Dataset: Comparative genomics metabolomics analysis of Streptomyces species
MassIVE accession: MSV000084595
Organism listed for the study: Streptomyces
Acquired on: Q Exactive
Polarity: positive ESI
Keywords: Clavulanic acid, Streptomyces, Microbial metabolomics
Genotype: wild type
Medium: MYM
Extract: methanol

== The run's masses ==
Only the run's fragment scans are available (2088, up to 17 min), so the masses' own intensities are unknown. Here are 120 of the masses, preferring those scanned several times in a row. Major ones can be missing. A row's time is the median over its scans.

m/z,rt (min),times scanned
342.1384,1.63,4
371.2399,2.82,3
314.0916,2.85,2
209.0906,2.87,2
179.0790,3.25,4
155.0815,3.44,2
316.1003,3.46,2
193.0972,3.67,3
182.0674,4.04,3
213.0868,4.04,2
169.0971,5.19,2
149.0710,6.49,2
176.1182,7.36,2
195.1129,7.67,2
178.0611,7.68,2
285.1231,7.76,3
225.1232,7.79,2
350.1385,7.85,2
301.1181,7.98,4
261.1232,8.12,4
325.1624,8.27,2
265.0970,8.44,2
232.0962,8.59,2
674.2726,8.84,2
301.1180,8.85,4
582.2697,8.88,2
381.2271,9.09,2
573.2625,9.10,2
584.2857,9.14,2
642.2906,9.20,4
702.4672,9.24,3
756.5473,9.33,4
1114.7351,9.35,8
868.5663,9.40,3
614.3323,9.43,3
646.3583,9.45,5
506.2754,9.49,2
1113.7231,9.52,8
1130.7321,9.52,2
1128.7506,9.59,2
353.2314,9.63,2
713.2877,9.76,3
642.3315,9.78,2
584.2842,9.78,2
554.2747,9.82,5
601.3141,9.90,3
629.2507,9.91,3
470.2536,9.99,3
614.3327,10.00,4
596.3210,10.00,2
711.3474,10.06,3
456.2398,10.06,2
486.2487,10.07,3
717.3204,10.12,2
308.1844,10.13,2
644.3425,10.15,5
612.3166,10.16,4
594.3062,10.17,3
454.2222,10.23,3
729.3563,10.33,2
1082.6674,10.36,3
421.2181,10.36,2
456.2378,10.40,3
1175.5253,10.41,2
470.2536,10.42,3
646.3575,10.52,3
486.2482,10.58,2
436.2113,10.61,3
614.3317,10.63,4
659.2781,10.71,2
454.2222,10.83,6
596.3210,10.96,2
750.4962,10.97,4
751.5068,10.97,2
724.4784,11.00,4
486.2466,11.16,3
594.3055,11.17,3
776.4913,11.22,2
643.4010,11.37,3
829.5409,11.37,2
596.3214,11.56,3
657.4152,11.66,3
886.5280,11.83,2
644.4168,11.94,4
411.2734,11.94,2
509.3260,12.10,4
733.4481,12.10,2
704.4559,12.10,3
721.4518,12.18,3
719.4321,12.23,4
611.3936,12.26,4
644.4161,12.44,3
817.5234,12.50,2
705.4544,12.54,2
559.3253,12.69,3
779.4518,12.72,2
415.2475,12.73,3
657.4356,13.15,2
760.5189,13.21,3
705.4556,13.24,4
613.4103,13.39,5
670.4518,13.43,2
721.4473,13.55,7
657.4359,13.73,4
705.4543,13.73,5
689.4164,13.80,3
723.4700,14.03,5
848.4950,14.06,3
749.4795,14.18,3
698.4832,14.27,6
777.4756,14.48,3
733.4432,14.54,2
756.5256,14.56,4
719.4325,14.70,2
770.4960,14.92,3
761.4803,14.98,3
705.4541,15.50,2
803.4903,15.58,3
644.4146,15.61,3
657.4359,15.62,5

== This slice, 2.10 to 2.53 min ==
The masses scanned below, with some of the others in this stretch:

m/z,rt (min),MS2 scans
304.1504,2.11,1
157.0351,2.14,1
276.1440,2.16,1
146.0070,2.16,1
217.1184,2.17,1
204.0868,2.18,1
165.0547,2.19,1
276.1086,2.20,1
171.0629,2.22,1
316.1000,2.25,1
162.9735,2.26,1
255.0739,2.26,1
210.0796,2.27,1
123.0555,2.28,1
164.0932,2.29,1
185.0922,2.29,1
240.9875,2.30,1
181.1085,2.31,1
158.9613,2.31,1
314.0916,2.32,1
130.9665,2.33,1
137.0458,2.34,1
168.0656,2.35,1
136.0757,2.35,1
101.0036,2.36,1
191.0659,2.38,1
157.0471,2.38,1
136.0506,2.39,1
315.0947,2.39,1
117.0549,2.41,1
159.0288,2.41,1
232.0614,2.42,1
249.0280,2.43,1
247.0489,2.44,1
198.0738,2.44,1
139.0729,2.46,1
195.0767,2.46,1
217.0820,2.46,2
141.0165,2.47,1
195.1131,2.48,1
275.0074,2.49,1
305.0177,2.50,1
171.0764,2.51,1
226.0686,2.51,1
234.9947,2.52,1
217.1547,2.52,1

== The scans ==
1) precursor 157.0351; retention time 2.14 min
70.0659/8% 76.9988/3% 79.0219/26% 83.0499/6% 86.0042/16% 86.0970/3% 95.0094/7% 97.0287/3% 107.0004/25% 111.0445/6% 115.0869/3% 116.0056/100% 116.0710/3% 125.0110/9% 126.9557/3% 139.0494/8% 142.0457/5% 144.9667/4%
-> Composition C4H13O2S2+; not identified further. A better scan would help confirm this. Much of the strong signal is not assigned to this ion.

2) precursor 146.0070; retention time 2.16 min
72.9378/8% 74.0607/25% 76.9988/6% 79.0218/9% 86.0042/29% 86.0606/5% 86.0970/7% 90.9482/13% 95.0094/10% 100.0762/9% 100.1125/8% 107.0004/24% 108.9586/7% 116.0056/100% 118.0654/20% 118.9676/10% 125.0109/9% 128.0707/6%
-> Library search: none. No confident formula.

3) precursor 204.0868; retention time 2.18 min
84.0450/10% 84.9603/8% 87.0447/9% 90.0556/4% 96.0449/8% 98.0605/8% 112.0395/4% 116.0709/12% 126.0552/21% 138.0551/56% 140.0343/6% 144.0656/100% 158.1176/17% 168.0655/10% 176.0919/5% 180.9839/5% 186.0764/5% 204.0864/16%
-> Fragment formulas: 144.0656 C6H10NO3+, 138.0551 C7H8NO2+. C8H14NO5+; most likely C8H13NO5 as [M+H]+. No structure assigned. (p = 0.83).
Candidates for C8H13NO5 [M+H]+, with the chance of each:
N2-Acetyl-aminoadipate, CC(=O)NC(CCCC(=O)O)C(=O)O: 0.11
other: 0.89

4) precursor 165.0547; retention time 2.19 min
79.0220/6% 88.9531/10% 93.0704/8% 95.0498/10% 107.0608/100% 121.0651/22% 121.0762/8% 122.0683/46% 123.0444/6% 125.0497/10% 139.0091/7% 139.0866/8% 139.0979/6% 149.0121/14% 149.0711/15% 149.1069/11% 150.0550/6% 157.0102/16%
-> Ion formula probably C9H9O3+. A better scan would help confirm this. Much of the strong signal is not assigned to this ion.

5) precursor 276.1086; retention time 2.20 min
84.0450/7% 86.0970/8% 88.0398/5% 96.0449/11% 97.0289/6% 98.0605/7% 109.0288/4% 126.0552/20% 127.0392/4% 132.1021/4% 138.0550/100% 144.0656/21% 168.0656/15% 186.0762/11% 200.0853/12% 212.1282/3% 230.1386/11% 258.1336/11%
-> Fragment formulas: 186.0762 C8H12NO4+, 168.0656 C8H10NO3+, 144.0656 C6H10NO3+, 138.0550 C7H8NO2+, 126.0552 C6H8NO2+, 96.0449 C5H6NO+. Likely N-Acetylmuramic Acid, CC(=O)NC1C(O)OC(CO)C(O)C1OC(C)C(=O)O (C11H19NO8, [M+H-H2O]+). (p = 0.75). Likely class: Organooxygen compounds.
Candidates, with the chance of each:
N-Acetylmuramic Acid, CC(=O)NC1C(O)OC(CO)C(O)C1OC(C)C(=O)O as [M+H-H2O]+: 0.75
CC(O)=NC1C2OCC(O2)C(O)C1OC(C)C(=O)O as [M+H]+: 0.13
other: 0.12

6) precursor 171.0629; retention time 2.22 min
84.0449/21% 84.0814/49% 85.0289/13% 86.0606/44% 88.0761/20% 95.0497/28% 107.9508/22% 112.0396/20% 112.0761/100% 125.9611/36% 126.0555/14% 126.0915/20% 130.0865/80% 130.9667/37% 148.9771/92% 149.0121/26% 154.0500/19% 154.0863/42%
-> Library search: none. No confident formula. Fragments with one fitting formula: 126.0555 C6H8NO2+, 112.0396 C5H6NO2+.

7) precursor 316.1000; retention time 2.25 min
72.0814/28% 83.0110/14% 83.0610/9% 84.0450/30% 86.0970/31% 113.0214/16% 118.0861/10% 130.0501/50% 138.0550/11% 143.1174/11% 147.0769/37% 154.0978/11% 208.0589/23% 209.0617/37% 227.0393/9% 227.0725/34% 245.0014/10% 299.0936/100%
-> Peaks explained: 130.0501 C5H8NO3+, 86.0970 C5H12N+. Ion formula probably C11H19NNaO8+.

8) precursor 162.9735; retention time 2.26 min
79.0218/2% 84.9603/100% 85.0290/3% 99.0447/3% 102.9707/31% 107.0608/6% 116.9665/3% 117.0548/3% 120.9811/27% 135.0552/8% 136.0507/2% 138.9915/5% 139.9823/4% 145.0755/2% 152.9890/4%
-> Likely calcium adduct ion: CaC3H7O3S+. (p = 0.54)

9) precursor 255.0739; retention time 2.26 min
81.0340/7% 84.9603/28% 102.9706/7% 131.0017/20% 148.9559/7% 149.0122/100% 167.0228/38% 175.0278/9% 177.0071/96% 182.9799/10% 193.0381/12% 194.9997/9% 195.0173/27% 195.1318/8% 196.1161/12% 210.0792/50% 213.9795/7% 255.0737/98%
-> Likely calcium adduct ion: CaC5H17N3O6+. (p = 0.50)

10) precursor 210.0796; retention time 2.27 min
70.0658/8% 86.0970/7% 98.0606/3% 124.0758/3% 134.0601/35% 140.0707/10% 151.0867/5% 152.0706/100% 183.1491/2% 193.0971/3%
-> Ion formula probably C7H16NO4S+. A better scan would help confirm this. Much of the strong signal is not assigned to this ion.

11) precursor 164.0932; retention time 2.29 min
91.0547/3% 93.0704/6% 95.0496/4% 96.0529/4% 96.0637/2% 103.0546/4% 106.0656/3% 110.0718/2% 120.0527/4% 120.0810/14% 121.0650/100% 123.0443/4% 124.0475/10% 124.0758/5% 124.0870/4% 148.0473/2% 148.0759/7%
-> Composition C7H10N5+; not identified further. A better scan would help confirm this. Much of the strong signal is not assigned to this ion.

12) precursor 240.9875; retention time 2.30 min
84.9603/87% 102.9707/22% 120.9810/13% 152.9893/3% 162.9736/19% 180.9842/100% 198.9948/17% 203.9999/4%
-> Reads as inorganic or metal-containing ion. (p = 0.80)

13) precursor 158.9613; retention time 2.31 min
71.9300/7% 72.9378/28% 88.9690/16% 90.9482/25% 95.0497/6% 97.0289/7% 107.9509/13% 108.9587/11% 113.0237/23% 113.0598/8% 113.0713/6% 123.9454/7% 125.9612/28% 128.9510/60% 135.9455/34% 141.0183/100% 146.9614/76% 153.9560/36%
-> Reads as salt cluster ion. (p = 0.80)

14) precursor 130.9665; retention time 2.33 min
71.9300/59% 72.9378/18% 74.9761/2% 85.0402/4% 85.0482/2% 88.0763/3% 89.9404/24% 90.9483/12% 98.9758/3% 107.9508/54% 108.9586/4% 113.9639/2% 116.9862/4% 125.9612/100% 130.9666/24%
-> Reads as inorganic or metal-containing ion. (p = 0.80)

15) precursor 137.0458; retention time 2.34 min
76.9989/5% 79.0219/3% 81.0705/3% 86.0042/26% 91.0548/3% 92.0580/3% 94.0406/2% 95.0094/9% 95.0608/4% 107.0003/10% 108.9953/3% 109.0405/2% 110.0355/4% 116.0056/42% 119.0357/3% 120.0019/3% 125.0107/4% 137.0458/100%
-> Assigned ions: 119.0357 C5H3N4+, 110.0355 C4H4N3O+. C5H5N4O+; most likely C5H4N4O as [M+H]+. No structure assigned.

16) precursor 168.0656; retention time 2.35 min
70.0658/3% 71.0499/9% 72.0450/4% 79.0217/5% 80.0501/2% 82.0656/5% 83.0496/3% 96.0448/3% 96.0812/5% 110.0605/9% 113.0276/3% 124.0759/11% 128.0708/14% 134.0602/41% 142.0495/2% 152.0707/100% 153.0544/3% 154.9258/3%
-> Assigned ions: 124.0759 C7H10NO+, 110.0605 C6H8NO+. Composition C8H10NO3+; not identified further.

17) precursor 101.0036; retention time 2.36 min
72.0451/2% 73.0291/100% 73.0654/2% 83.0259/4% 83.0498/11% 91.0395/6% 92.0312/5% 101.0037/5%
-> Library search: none. No confident formula.

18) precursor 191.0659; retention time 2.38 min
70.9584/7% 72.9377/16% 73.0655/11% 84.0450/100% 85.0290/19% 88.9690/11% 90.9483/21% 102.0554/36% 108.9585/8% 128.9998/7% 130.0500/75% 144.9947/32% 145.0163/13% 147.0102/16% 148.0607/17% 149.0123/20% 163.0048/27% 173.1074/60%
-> Peaks explained: 130.0500 C5H8NO3+, 102.0554 C4H8NO2+, 84.0450 C4H6NO+. [M+H]+ of C6H10N2O5; a weak lead is N-carbamyl-glutamine, NC(=O)NC(CCC(=O)O)C(=O)O or something close to it. (p = 0.62).
Candidates for C6H10N2O5 [M+H]+, with the chance of each:
N-carbamyl-glutamine, NC(=O)NC(CCC(=O)O)C(=O)O: 0.25
other: 0.75

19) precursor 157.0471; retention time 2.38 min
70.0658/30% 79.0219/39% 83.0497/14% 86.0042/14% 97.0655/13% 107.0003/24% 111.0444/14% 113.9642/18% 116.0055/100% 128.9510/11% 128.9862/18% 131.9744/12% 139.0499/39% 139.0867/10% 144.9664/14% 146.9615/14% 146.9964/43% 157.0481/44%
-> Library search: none. No confident formula.

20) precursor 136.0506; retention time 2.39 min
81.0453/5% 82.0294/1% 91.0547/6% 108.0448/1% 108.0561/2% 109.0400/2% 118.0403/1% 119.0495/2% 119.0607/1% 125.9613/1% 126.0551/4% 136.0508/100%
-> C6H6N3O+; most likely C6H5N3O as [M+H]+. No structure assigned.

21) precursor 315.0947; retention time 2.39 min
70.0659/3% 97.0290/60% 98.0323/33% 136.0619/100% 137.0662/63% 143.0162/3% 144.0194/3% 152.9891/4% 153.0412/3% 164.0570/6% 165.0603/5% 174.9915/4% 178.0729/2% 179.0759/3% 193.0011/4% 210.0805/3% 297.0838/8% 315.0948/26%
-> Tentatively 5'-Deoxy-5'-(methylsulfinyl)adenosine, C[S+]([O-])CC1OC(n2cnc3c(N)ncnc32)C(O)C1O (C11H15N5O4S, [M+H]+). (p = 0.63) Likely class: 5'-deoxyribonucleosides. What was isolated is the M+1 isotope of that ion.

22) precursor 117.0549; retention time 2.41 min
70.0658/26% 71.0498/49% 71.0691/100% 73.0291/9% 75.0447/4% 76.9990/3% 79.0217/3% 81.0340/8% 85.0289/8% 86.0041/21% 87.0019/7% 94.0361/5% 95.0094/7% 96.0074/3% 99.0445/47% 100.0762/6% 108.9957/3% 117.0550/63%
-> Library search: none. No confident formula. Precursor loses H2O to 99.0445, CH2O2 to 71.0498. Fragments with one fitting formula: 99.0445 C5H7O2+, 85.0289 C4H5O2+, 73.0291 C3H5O2+, 71.0498 C4H7O+.

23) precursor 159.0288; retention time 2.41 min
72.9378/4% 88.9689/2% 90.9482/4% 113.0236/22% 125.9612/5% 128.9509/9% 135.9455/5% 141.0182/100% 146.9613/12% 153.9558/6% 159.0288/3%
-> Assigned product ions: 141.0182 C6H5O4+, 113.0236 C5H5O3+. C6H7O5+; most likely C6H6O5 as [M+H]+. No structure assigned. (p = 0.86)

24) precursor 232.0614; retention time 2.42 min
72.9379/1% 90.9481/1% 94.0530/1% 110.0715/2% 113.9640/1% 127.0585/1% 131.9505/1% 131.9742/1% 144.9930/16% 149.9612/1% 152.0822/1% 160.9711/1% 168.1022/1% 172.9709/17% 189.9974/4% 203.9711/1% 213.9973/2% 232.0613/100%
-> Composition C7H15NNaO4S+; not identified further. A better scan would help confirm this.

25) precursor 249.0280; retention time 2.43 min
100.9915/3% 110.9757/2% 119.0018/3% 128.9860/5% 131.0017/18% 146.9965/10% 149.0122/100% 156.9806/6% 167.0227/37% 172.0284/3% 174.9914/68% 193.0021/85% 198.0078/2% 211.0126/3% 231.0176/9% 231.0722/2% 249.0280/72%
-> Reads as metal adduct ion. (p = 0.68)

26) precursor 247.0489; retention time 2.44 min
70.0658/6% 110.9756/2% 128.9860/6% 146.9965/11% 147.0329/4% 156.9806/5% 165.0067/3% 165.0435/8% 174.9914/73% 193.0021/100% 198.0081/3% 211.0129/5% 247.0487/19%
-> Reads as metal adduct ion. (p = 0.75)

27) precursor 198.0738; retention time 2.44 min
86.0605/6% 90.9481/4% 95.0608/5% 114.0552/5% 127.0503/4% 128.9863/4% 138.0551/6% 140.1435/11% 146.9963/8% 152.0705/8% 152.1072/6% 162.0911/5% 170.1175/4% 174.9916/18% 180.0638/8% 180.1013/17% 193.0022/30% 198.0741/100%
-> Ion formula probably C7H13NNaO4+. A better scan would help confirm this.

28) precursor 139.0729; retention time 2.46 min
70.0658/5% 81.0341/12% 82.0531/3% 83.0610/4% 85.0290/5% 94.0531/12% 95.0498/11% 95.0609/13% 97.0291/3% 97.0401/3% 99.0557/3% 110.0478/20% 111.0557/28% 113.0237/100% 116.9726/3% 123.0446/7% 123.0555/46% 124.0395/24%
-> Ion formula probably C4H7N6+. Possibly formed in the source. Much of the strong signal is not assigned to this ion.

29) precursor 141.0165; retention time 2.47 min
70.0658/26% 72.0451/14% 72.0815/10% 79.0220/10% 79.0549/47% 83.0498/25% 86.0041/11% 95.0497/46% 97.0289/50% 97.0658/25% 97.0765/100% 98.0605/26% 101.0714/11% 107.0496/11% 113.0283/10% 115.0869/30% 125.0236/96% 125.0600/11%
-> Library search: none. No confident formula. Fragments with one fitting formula: 125.0236 C6H5O3+.

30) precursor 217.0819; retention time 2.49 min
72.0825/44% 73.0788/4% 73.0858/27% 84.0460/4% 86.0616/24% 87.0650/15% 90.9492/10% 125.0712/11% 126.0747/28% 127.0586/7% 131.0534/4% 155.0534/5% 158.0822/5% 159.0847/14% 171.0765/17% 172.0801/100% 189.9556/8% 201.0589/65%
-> Composition C8H13N2O5+; not identified further. A better scan would help confirm this. Much of the strong signal is not assigned to this ion.

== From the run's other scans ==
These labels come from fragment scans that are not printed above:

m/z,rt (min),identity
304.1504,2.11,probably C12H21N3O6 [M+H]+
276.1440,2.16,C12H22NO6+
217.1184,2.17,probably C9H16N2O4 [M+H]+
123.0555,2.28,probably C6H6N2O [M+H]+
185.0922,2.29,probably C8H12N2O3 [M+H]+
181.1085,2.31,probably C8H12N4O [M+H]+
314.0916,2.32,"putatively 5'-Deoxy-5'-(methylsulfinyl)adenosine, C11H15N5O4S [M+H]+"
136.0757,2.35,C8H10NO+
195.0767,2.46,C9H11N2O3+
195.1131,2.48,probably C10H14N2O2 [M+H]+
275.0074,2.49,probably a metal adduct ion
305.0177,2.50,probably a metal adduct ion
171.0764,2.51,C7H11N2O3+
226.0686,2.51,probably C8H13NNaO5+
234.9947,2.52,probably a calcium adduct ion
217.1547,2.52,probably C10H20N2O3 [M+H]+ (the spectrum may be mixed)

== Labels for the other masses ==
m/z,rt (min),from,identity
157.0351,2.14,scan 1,probably C4H13O2S2+ (the spectrum may be mixed)
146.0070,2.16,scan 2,unknown
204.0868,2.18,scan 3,probably C8H13NO5 [M+H]+
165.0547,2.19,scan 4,tentatively C9H9O3+ (the spectrum may be mixed)
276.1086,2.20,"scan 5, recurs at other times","likely N-Acetylmuramic Acid, C11H19NO8 [M+H-H2O]+ (perhaps background, or a peak's tail)"
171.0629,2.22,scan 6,unknown
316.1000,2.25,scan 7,tentatively C11H19NNaO8+
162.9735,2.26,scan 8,probably a calcium adduct ion
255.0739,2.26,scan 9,probably a calcium adduct ion
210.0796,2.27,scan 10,tentatively C7H16NO4S+ (the spectrum may be mixed)
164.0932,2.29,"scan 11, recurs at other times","probably C7H10N5+ (the spectrum may be mixed) (perhaps background, or a peak's tail)"
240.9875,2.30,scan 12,probably an inorganic or metal-containing ion
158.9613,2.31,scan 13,probably a salt cluster ion
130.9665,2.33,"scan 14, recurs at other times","probably an inorganic or metal-containing ion (perhaps background, or a peak's tail)"
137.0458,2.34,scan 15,probably C5H4N4O [M+H]+
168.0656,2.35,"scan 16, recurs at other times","probably C8H10NO3+ (perhaps background, or a peak's tail)"
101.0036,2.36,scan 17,unknown
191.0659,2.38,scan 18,"tentatively N-carbamyl-glutamine or an isomer, C6H10N2O5 [M+H]+"
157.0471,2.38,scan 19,unknown
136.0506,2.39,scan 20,probably C6H5N3O [M+H]+
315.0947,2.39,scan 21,perhaps an isotope peak of C11H16N5O4S+
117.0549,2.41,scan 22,unknown
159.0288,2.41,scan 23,probably C6H6O5 [M+H]+
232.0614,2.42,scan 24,probably C7H15NNaO4S+
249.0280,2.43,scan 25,probably a metal adduct ion
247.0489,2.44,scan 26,probably a metal adduct ion
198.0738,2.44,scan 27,tentatively C7H13NNaO4+
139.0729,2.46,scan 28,tentatively C4H7N6+ (the spectrum may be mixed)
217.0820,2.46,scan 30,probably C8H13N2O5+ (the spectrum may be mixed)
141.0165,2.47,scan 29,unknown